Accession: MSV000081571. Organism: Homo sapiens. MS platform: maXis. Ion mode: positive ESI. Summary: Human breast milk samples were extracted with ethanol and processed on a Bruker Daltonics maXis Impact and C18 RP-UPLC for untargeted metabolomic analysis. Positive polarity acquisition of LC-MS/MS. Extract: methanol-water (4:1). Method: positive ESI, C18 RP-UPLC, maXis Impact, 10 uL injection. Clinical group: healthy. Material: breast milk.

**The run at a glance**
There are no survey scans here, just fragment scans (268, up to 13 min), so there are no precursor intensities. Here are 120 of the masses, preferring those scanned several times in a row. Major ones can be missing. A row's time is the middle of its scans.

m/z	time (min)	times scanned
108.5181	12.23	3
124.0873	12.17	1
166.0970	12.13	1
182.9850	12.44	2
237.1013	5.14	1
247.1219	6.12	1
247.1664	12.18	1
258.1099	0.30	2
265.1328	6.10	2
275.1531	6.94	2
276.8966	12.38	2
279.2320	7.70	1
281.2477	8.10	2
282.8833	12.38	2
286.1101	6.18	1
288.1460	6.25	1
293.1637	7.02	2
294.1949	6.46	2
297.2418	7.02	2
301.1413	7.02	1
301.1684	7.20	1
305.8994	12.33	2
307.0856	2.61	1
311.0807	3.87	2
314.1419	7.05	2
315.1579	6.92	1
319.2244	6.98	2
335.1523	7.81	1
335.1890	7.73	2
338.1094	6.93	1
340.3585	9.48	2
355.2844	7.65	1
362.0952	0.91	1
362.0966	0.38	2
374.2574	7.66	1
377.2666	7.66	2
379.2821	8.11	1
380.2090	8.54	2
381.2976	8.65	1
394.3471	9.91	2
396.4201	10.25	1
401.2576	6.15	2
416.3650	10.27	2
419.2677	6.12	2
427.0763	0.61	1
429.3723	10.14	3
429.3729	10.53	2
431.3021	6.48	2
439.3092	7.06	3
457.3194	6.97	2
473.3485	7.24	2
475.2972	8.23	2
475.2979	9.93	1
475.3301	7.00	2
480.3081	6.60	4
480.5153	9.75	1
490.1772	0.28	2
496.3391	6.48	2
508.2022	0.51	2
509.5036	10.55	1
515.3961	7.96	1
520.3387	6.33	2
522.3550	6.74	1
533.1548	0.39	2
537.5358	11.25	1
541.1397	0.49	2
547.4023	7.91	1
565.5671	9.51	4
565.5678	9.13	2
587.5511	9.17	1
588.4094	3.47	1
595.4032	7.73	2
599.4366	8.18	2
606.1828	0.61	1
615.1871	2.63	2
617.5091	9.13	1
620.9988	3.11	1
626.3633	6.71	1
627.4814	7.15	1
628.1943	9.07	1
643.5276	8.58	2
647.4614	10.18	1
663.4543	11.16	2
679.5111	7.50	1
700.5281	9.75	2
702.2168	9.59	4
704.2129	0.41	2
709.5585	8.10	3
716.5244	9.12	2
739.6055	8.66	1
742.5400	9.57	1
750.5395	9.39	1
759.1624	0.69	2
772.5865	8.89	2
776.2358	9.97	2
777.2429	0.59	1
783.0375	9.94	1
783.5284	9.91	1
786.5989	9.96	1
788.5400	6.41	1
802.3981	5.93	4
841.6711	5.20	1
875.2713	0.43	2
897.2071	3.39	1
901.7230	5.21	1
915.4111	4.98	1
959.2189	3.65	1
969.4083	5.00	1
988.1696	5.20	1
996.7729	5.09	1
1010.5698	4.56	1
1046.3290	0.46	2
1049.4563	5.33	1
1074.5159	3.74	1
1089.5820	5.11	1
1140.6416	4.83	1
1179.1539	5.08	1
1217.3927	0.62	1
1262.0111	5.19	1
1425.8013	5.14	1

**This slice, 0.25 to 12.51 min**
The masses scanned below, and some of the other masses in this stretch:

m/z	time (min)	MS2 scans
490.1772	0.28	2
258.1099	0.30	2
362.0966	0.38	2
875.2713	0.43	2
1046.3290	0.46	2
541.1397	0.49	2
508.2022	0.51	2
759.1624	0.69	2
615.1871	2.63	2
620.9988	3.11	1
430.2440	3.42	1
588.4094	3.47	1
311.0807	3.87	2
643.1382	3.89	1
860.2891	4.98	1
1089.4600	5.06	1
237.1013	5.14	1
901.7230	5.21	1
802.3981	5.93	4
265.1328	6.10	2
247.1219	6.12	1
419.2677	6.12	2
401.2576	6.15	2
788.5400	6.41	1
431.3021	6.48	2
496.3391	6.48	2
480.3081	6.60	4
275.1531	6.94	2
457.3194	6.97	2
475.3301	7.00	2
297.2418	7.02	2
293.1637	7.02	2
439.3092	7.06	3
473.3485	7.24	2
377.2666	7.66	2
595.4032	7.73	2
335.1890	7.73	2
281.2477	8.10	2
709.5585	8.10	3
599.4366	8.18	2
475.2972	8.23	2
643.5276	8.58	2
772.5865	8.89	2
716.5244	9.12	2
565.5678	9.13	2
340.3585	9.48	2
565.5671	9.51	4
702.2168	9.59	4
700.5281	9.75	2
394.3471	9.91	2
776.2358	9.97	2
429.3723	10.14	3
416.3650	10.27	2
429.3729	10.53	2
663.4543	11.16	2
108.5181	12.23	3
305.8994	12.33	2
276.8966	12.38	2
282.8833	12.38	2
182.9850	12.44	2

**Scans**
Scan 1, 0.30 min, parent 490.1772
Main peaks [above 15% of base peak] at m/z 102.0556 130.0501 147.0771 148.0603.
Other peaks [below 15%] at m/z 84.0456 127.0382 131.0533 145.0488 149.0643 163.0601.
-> Reads as magnesium adduct ion (MgC17H30N4O11+). Estimated probability 0.56.

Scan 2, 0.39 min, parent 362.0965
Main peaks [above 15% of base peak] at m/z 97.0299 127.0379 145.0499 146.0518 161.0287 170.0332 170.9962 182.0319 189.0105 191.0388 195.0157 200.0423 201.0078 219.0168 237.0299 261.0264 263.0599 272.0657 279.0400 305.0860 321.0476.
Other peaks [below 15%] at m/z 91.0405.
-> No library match. Formula: undetermined.

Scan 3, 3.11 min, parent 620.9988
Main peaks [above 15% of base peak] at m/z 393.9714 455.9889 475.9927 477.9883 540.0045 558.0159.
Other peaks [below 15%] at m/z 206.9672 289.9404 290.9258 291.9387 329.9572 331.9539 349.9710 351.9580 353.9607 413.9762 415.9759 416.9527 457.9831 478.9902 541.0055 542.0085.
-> Likely inorganic or metal-containing ion. Estimated probability 0.80.

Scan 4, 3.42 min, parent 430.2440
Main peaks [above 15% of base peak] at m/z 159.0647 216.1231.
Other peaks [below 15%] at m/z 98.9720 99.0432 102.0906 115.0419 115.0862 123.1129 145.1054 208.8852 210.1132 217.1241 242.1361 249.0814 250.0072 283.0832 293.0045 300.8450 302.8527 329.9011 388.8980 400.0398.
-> Ion formula probably C21H36NO8+. This scan alone may not settle the call. Estimated probability 0.80.
Annotated peaks:
- 216.1231 C10H18NO4+
- 159.0647 C7H11O4+
- 115.0419 C8H5N+•
- 102.0906 C5H12NO+

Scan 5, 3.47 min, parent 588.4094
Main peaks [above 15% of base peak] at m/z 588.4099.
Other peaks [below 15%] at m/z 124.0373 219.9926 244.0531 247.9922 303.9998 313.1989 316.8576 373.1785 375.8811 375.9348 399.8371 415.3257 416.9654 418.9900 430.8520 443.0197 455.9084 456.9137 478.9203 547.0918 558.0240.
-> Ion formula probably C30H55N5NaO5+. This ion alone may not settle the call.

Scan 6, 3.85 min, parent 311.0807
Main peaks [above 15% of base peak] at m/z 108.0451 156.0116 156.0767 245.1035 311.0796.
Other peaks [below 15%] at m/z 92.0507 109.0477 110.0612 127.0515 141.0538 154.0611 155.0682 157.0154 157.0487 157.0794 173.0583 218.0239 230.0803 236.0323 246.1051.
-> Likely Sulfadimethoxine, COc1cc(NS(=O)(=O)c2ccc(N)cc2)nc(OC)n1 (C12H14N4O4S, [M+H]+). Estimated probability 0.78. Likely class: Benzene and substituted derivatives.
Annotated peaks:
- 311.0796 C12H15N4O4S+ precursor
- 245.1035 C12H13N4O2+ (H2O2S lost)
- 218.0239 C6H8N3O4S+ (*S(=O)(=O)Nc1cc(OC)nc(OC)n1)
- 173.0583 C9H7N3O+•
- 156.0767 C6H10N3O2+ (*Nc1cc(OC)nc(OC)n1)
- 156.0116 C6H6NO2S+ (*S(=O)(=O)c1ccc(N)cc1)
- 154.0611 C6H8N3O2+ (*Nc1cc(OC)nc(OC)n1)
- 127.0515 C5H7N2O2+ (C7H8N2O2S lost)
- 108.0451 C6H6NO+
- 92.0507 C6H6N+ (*c1ccc(N)cc1)
Possible structures for C12H14N4O4S [M+H]+ (probability):
- Sulfadimethoxine, COc1cc(NS(=O)(=O)c2ccc(N)cc2)nc(OC)n1, p=0.78
- sulphamoprine, COc1cc(OC)nc(NS(=O)(=O)c2ccc(N)cc2)n1, p=0.09
- Sulfadoxine, COc1ncnc(NS(=O)(=O)c2ccc(N)cc2)c1OC, p=0.05
- other, p=0.08

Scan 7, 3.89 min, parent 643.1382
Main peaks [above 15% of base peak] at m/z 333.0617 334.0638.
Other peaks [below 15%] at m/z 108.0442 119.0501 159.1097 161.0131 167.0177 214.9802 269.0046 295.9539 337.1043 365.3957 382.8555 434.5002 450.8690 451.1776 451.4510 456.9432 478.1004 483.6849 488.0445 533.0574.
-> Appears at about the same time as scan 6, and the two masses fit one molecule, C12H14N4O4S, as [M+H]+ there and [2M+Na]+ here. That would make the ion C24H28N8NaO8S2+.
Annotated peaks:
- 119.0501 C8H7O+
- 108.0442 C6H6NO+

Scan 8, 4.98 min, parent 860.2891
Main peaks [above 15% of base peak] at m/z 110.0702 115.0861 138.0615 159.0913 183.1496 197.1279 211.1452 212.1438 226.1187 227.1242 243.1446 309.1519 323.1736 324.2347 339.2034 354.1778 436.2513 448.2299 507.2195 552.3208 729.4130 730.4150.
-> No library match. Formula: undetermined. Low-mass fragments fit 159.0913 C10H11N2+, 115.0861 C5H11N2O+.

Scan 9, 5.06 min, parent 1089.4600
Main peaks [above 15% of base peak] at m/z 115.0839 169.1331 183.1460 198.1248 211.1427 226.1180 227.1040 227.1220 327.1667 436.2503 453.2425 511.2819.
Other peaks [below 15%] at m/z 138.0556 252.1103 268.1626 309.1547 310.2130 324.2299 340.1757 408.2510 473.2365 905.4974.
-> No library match. Formula: undetermined. Low-mass fragments fit 138.0556 C7H8NO2+.

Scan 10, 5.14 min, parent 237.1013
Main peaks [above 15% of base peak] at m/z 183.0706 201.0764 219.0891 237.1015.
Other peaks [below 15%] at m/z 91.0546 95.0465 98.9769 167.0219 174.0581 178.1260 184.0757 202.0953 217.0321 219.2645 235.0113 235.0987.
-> Ion formula probably C15H13N2O+. This scan alone may not settle the call.

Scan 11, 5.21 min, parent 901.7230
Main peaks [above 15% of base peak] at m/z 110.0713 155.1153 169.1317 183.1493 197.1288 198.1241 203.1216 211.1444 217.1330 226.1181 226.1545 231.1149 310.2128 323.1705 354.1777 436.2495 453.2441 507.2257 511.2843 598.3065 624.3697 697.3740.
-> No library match. Formula: undetermined. Low-mass fragments fit 110.0713 C5H8N3+.

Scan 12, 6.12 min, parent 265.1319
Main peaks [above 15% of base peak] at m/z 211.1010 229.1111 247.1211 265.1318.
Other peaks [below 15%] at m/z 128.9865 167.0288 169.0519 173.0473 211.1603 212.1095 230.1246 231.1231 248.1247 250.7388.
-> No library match. Ranked ion formulas (unconfirmed): C10H22N2O4P+ 0.11. Losses from the precursor: H2O to 247.1211, 2 H2O to 229.1111, 3 H2O to 211.1010.

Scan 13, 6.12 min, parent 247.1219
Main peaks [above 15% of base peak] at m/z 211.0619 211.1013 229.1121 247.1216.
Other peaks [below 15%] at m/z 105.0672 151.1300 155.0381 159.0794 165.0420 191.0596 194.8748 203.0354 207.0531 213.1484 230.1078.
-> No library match. Formula: undetermined. Losses from the precursor: H2O to 229.1121, 2 H2O to 211.1013, C4H8 to 191.0596.

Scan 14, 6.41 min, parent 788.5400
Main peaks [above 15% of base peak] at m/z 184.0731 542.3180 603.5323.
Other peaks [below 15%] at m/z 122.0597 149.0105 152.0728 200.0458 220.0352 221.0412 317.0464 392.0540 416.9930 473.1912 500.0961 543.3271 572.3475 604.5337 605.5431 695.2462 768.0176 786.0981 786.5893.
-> C42H79NO10P+; most likely C42H78NO10P as [M+H]+. No structure assigned. This scan alone may not settle the call. Estimated probability 0.87.
Annotated peaks:
- 184.0731 C5H15NO4P+
- 122.0597 C7H8NO+

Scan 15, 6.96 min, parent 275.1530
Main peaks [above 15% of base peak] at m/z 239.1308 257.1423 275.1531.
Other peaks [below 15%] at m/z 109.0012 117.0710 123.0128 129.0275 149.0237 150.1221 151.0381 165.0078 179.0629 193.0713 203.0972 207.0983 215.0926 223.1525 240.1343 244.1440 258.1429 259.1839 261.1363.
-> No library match. Formula: undetermined. Losses from the precursor: H2O to 257.1423. Low-mass fragments fit 117.0710 C9H9+.

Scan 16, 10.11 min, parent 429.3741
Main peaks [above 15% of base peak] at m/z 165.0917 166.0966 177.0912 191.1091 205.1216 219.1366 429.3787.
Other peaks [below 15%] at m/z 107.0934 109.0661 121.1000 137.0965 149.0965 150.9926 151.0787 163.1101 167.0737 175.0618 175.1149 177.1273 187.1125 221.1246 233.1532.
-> Composition C29H49O2+; not identified further. This scan alone may not settle the call.

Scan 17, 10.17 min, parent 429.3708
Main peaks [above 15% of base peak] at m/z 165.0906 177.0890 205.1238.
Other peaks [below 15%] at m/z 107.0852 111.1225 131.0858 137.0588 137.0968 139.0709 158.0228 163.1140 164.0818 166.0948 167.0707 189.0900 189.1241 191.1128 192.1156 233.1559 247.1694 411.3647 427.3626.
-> Ion formula probably C29H49O2+. Estimated probability 0.72.
Annotated peaks:
- 411.3647 C29H47O+ (H2O lost)
- 247.1694 C16H23O2+ (C13H26 lost)
- 205.1238 C13H17O2+
- 165.0906 C10H13O2+
- 137.0968 C9H13O+
- 131.0858 C10H11+
- 107.0852 C8H11+

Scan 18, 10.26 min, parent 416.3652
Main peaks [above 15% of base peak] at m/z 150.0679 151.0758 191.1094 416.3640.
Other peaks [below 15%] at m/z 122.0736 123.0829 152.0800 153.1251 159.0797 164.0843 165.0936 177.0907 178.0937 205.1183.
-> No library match. Ranked ion formulas (unconfirmed): C24H51NO2P+ 0.17.

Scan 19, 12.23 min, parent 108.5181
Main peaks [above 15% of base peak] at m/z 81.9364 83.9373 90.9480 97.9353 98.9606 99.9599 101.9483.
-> Likely inorganic or metal-containing ion. Estimated probability 0.80.

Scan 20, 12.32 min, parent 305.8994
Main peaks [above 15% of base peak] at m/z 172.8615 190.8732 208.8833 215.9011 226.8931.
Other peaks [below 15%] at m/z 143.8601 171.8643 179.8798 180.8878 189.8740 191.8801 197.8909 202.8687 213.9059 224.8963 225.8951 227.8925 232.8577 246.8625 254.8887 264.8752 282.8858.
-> Likely inorganic or metal-containing ion. Estimated probability 0.80.

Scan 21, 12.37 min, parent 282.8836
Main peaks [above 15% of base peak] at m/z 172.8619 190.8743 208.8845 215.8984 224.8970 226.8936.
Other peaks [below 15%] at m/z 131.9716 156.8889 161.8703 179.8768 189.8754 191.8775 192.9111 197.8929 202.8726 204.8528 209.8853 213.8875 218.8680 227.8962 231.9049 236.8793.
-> Likely inorganic or metal-containing ion. Estimated probability 0.80.

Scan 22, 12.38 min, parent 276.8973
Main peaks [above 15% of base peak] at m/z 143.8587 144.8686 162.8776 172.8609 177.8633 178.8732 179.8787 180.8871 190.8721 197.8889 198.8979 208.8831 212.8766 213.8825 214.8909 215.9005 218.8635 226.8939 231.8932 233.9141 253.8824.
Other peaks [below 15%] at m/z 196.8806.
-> Likely inorganic or metal-containing ion. Estimated probability 0.80.

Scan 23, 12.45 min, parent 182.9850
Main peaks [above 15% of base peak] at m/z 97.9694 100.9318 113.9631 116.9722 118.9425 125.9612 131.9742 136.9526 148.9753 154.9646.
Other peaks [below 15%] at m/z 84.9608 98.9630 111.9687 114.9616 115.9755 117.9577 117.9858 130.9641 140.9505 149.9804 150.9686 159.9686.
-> Likely inorganic or metal-containing ion. Estimated probability 0.80.

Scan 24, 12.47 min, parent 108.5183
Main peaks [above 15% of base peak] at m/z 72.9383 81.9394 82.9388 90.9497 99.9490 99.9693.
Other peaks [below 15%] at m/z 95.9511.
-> Likely inorganic or metal-containing ion. Estimated probability 0.80.

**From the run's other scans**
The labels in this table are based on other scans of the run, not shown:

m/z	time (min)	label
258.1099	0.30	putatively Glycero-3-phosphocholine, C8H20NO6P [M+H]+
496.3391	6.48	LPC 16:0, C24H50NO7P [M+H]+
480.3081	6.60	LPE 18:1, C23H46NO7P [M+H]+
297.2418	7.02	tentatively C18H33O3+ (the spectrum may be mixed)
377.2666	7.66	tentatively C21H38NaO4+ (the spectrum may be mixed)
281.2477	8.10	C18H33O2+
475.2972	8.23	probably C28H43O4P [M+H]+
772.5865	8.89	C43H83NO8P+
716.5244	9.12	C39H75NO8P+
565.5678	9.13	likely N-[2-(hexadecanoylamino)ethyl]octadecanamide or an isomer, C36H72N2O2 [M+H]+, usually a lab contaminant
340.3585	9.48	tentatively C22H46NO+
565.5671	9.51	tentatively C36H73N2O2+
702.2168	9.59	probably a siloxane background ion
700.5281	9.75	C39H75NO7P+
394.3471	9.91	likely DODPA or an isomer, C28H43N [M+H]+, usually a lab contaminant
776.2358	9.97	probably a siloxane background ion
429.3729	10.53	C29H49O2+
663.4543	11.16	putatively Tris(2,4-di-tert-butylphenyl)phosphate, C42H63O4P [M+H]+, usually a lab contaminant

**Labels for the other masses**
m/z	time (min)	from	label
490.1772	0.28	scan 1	probably a magnesium adduct ion
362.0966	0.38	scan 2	no label
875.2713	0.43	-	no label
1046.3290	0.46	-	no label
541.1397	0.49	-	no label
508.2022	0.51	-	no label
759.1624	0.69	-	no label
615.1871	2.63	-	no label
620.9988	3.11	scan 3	probably an inorganic or metal-containing ion
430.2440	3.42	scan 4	tentatively C21H36NO8+
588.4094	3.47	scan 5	tentatively C30H55N5NaO5+
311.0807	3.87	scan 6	likely Sulfadimethoxine, C12H14N4O4S [M+H]+, often an added standard
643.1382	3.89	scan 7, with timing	probably [2M+Na]+ of the molecule that gives 311.0807 (likely Sulfadimethoxine), often an added standard
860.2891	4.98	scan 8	no label
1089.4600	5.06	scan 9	no label
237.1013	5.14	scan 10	tentatively C15H13N2O+
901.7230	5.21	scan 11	no label
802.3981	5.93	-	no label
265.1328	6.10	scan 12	no label
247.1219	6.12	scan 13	no label
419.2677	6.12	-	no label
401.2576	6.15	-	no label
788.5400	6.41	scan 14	probably C42H78NO10P [M+H]+
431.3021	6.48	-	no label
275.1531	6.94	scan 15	no label
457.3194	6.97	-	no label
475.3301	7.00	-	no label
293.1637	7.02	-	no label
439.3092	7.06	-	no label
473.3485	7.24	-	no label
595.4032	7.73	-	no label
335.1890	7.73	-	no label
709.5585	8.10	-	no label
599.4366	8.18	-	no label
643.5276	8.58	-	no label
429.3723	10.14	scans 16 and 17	probably C29H49O2+
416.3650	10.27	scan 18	no label
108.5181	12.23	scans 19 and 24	probably an inorganic or metal-containing ion
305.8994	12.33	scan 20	probably an inorganic or metal-containing ion
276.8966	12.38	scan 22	probably an inorganic or metal-containing ion
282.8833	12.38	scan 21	probably an inorganic or metal-containing ion
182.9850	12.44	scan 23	probably an inorganic or metal-containing ion

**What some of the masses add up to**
- At 3.87 min, 2 masses probably come from one molecule, likely Sulfadimethoxine (C12H14N4O4S), often an added standard: 311.0807 [M+H]+ and 643.1382 [2M+Na]+.